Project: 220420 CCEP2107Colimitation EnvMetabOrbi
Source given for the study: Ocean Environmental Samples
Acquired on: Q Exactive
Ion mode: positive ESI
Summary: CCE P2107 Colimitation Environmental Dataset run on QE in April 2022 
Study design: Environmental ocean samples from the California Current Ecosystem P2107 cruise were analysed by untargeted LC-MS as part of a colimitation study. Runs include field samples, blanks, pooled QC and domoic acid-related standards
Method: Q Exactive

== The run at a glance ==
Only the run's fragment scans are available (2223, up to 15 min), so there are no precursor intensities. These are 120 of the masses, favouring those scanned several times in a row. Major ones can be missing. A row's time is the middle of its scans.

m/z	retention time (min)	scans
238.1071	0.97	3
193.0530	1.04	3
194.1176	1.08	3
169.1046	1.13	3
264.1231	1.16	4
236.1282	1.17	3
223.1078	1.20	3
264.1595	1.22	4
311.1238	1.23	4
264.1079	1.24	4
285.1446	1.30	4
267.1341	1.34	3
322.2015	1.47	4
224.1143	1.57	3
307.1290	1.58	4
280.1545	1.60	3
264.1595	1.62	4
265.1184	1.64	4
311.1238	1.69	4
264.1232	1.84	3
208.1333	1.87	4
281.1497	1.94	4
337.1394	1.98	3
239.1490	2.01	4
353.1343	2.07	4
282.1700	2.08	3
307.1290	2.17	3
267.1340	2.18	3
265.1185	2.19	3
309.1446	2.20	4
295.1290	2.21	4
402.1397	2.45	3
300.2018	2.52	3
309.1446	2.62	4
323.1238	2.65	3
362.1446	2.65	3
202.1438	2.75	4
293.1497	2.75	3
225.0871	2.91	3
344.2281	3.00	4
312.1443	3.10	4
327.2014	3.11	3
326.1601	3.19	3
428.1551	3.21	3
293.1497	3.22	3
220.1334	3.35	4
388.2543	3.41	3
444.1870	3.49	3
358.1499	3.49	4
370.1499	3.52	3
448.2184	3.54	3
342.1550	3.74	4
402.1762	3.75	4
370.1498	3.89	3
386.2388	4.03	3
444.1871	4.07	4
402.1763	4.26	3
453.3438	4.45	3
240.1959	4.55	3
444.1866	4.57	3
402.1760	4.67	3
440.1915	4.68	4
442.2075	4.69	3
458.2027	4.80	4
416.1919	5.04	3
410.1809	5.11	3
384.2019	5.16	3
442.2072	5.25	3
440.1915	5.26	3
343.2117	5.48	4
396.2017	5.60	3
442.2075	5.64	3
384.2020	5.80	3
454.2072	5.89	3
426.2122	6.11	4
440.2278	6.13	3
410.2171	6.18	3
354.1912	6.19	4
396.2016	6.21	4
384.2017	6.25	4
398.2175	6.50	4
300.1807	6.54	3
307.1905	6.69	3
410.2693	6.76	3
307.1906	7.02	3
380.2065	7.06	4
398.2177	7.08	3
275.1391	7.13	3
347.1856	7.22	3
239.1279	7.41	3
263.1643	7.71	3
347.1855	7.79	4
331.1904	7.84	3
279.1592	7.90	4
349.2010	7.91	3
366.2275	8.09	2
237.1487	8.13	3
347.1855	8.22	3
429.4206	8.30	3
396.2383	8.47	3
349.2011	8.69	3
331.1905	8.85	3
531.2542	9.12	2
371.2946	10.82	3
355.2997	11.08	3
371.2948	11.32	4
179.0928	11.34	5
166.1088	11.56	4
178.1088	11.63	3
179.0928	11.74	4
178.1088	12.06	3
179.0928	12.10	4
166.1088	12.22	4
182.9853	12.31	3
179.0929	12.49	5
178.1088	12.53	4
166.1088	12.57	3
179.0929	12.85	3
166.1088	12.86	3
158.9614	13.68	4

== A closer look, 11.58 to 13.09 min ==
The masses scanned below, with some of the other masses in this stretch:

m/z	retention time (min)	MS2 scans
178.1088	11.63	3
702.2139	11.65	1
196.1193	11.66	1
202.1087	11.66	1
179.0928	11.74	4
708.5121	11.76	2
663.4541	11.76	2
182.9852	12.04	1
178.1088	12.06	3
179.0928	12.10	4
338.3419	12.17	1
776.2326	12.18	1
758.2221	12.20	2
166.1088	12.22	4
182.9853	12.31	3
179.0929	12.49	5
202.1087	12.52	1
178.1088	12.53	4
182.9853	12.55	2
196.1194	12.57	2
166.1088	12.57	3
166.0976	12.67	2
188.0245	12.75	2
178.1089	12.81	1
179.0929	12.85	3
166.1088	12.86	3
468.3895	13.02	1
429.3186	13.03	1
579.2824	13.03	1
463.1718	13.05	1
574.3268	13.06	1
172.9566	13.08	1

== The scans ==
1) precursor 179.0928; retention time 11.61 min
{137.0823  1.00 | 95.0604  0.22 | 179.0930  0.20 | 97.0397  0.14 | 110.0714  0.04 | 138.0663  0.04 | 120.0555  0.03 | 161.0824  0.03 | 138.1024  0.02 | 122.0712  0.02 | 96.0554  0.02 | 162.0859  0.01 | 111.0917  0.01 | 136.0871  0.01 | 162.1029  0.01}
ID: Ion formula C8H11N4O+; adduct and structure open.
Peaks: m/z 179.0930 C8H11N4O+ precursor | m/z 137.0823 C6H9N4+ | m/z 97.0397 C4H5N2O+ | m/z 95.0604 C5H7N2+

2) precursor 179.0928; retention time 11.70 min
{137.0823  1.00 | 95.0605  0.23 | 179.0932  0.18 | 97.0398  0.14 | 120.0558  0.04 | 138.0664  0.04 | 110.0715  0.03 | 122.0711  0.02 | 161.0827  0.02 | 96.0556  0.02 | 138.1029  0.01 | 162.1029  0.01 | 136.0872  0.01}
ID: Ion formula C8H11N4O+; adduct and structure open.
Peaks: m/z 179.0932 C8H11N4O+ precursor | m/z 137.0823 C6H9N4+ | m/z 120.0558 C6H6N3+ | m/z 97.0398 C4H5N2O+ | m/z 95.0605 C5H7N2+

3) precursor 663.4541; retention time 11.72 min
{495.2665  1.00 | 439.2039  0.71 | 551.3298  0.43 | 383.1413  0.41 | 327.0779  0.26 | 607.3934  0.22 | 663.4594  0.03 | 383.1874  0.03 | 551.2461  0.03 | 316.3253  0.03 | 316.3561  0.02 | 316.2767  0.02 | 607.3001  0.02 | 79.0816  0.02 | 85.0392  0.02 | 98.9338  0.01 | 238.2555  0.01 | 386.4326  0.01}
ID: Ion formula C42H64O4P+; adduct and structure open.
Peaks: m/z 663.4594 C42H64O4P+ precursor | m/z 607.3934 C38H56O4P+ | m/z 551.3298 C34H48O4P+ | m/z 495.2665 C30H40O4P+ | m/z 439.2039 C26H32O4P+ | m/z 383.1413 C22H24O4P+ | m/z 327.0779 C18H16O4P+

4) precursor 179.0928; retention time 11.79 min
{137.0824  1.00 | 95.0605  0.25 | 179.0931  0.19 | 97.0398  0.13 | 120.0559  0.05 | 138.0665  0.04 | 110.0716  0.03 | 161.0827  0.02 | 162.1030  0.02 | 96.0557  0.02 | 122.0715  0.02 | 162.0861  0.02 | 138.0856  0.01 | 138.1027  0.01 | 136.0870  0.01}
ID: Ion formula C8H11N4O+; adduct and structure open.
Peaks: m/z 179.0931 C8H11N4O+ precursor | m/z 138.0665 C6H8N3O+ | m/z 137.0824 C6H9N4+ | m/z 120.0559 C6H6N3+ | m/z 97.0398 C4H5N2O+ | m/z 95.0605 C5H7N2+

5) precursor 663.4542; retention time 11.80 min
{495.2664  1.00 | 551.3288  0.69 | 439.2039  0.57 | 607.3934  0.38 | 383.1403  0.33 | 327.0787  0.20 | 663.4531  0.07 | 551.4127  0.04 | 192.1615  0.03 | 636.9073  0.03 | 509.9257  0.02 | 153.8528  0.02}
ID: C42H63O4P, seen as [M+H]+. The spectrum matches Tris(2,4-di-tert-butylphenyl)phosphate, CC(C)(C)c1ccc(OP(=O)(Oc2ccc(C(C)(C)C)cc2C(C)(C)C)Oc2ccc(C(C)(C)C)cc2C(C)(C)C)c(C(C)(C)C)c1 (MSI level 2).
Peaks: m/z 663.4531 C42H64O4P+ precursor | m/z 607.3934 C38H56O4P+ | m/z 551.3288 C34H48O4P+ | m/z 495.2664 C30H40O4P+ | m/z 439.2039 C26H32O4P+ | m/z 383.1403 C22H24O4P+

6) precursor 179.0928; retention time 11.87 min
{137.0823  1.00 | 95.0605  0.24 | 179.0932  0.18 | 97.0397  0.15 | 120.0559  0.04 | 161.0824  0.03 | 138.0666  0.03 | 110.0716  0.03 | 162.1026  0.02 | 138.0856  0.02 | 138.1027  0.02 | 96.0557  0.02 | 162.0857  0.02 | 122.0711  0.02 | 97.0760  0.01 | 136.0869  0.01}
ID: Ion formula C8H11N4O+; adduct and structure open.
Peaks: m/z 179.0932 C8H11N4O+ precursor | m/z 137.0823 C6H9N4+ | m/z 120.0559 C6H6N3+ | m/z 97.0397 C4H5N2O+ | m/z 95.0605 C5H7N2+

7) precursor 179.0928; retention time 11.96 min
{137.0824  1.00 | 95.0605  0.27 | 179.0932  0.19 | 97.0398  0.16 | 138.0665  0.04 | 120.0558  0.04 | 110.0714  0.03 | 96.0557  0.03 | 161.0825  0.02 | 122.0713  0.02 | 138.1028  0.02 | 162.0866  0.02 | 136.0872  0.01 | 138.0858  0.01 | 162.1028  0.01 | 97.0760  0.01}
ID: Ion formula C8H11N4O+; adduct and structure open.
Peaks: m/z 179.0932 C8H11N4O+ precursor | m/z 138.0665 C6H8N3O+ | m/z 137.0824 C6H9N4+ | m/z 97.0398 C4H5N2O+ | m/z 95.0605 C5H7N2+

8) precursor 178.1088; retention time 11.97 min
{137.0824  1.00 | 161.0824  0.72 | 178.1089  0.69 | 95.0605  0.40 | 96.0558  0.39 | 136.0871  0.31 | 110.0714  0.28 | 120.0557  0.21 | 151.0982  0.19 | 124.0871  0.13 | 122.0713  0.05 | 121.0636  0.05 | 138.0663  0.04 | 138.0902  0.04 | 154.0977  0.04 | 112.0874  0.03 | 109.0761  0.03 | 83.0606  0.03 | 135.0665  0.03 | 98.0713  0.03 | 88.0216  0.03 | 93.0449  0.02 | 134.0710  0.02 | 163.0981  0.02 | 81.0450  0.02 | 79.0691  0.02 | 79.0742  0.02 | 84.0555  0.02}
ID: Ion formula C8H12N5+; adduct and structure open.
Peaks: m/z 178.1089 C8H12N5+ precursor | m/z 161.0824 C8H9N4+ | m/z 151.0982 C7H11N4+ | m/z 137.0824 C6H9N4+ | m/z 136.0871 C7H10N3+ | m/z 124.0871 C6H10N3+ | m/z 122.0713 C6H8N3+ | m/z 120.0557 C6H6N3+ | m/z 110.0714 C5H8N3+ | m/z 96.0558 C4H6N3+ | m/z 95.0605 C5H7N2+

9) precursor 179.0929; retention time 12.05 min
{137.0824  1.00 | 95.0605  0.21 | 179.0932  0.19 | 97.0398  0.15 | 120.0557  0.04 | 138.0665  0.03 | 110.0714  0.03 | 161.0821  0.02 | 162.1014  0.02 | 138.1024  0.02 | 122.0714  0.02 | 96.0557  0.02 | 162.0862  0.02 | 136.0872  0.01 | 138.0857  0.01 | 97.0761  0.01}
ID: Ion formula C8H11N4O+; adduct and structure open.
Peaks: m/z 179.0932 C8H11N4O+ precursor | m/z 137.0824 C6H9N4+ | m/z 120.0557 C6H6N3+ | m/z 97.0398 C4H5N2O+ | m/z 95.0605 C5H7N2+

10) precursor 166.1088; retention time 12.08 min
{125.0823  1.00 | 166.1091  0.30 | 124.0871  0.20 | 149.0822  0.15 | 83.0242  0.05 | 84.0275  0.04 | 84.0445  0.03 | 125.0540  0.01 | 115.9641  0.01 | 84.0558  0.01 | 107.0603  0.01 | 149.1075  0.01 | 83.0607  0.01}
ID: Ion formula C7H12N5+; adduct and structure open.
Peaks: m/z 166.1091 C7H12N5+ precursor | m/z 149.0822 C7H9N4+ | m/z 125.0823 C5H9N4+ | m/z 124.0871 C6H10N3+

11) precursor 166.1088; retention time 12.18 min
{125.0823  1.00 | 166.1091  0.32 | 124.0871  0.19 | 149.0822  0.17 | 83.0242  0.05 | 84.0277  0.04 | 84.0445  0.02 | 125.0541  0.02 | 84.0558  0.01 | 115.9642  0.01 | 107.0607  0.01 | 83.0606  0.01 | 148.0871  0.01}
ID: Ion formula C7H12N5+; adduct and structure open.
Peaks: m/z 166.1091 C7H12N5+ precursor | m/z 149.0822 C7H9N4+ | m/z 125.0823 C5H9N4+ | m/z 124.0871 C6H10N3+

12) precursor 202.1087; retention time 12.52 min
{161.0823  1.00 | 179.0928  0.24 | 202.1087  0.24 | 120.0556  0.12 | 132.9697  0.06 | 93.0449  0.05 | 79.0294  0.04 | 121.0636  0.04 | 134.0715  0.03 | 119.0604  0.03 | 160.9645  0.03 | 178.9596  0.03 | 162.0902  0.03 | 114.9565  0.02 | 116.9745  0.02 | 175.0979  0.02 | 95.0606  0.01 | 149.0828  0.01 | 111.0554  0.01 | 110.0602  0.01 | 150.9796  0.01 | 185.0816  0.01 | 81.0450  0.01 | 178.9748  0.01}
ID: Ion formula C10H12N5+; adduct and structure open.
Peaks: m/z 202.1087 C10H12N5+ precursor | m/z 161.0823 C8H9N4+ | m/z 120.0556 C6H6N3+ | m/z 93.0449 C5H5N2+ | m/z 79.0294 C4H3N2+

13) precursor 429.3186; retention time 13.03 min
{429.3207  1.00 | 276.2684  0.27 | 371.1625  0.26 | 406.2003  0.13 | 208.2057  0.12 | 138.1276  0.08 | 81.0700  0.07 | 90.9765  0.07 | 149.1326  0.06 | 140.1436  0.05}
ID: Ion formula C22H46NaO6+; adduct and structure open. Another ion of the same compound would help confirm this.

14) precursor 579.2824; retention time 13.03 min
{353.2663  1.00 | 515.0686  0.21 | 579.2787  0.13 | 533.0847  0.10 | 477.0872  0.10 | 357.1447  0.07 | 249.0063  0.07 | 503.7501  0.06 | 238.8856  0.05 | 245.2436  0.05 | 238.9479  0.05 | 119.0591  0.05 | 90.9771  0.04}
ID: Tentatively the lipid SQMG 16:0 (C25H48O11S, [M+Na]+). A better scan would help confirm this.
Peaks: m/z 579.2787 C25H48NaO11S+ precursor | m/z 353.2663 C19H38NaO4+ | m/z 249.0063 C8H9O7S+ | m/z 238.9479 C3H4NaO9S+

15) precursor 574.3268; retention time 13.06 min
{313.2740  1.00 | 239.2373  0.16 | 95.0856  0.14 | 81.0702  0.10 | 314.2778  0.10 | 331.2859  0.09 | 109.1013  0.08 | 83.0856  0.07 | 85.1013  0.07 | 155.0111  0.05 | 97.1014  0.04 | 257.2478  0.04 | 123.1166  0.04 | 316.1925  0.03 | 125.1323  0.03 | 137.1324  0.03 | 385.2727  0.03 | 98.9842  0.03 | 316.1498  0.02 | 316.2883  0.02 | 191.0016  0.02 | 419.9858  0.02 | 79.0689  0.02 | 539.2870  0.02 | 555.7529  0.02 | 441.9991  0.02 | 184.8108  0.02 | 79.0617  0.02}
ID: Appears at about the same time as scan 14, and the two masses fit one molecule, C25H48O11S, as [M+Na]+ there and [M+NH4]+ here. Tentatively the lipid SQMG 16:0 (C25H48O11S, [M+NH4]+).
Peaks: m/z 313.2740 C19H37O3+ | m/z 257.2478 C16H33O2+ | m/z 239.2373 C16H31O+ | m/z 109.1013 C8H13+ | m/z 97.1014 C7H13+ | m/z 95.0856 C7H11+ | m/z 85.1013 C6H13+ | m/z 83.0856 C6H11+ | m/z 81.0702 C6H9+

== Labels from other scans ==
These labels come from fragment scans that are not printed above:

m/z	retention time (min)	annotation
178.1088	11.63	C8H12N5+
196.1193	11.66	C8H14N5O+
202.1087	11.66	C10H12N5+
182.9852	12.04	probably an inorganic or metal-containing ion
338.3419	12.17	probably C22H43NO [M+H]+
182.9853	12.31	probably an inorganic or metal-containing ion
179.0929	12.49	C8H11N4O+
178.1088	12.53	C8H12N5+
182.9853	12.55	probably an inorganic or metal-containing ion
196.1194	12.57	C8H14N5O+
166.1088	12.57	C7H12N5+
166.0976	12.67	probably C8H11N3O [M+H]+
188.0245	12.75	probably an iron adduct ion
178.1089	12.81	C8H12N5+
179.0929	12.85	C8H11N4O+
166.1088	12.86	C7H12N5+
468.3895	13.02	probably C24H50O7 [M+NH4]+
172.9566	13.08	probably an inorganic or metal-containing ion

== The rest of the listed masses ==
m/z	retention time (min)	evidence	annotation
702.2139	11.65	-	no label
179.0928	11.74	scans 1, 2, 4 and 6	C8H11N4O+
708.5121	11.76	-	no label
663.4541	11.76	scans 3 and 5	putatively Tris(2,4-di-tert-butylphenyl)phosphate, C42H63O4P [M+H]+, usually a lab contaminant
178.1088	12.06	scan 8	C8H12N5+
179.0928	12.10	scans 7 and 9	C8H11N4O+
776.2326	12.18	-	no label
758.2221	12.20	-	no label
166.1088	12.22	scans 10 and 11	C7H12N5+
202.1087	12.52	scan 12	C10H12N5+
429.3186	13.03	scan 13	probably C22H46NaO6+
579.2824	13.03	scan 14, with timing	probably [M+Na]+ of the molecule that gives 574.3268 (tentatively SQMG 16:0)
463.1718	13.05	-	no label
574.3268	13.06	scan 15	tentatively SQMG 16:0, C25H48O11S [M+NH4]+

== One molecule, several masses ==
- At 13.06 min, 2 masses probably come from one molecule, tentatively SQMG 16:0 (C25H48O11S): 574.3268 [M+NH4]+ and 579.2824 [M+Na]+.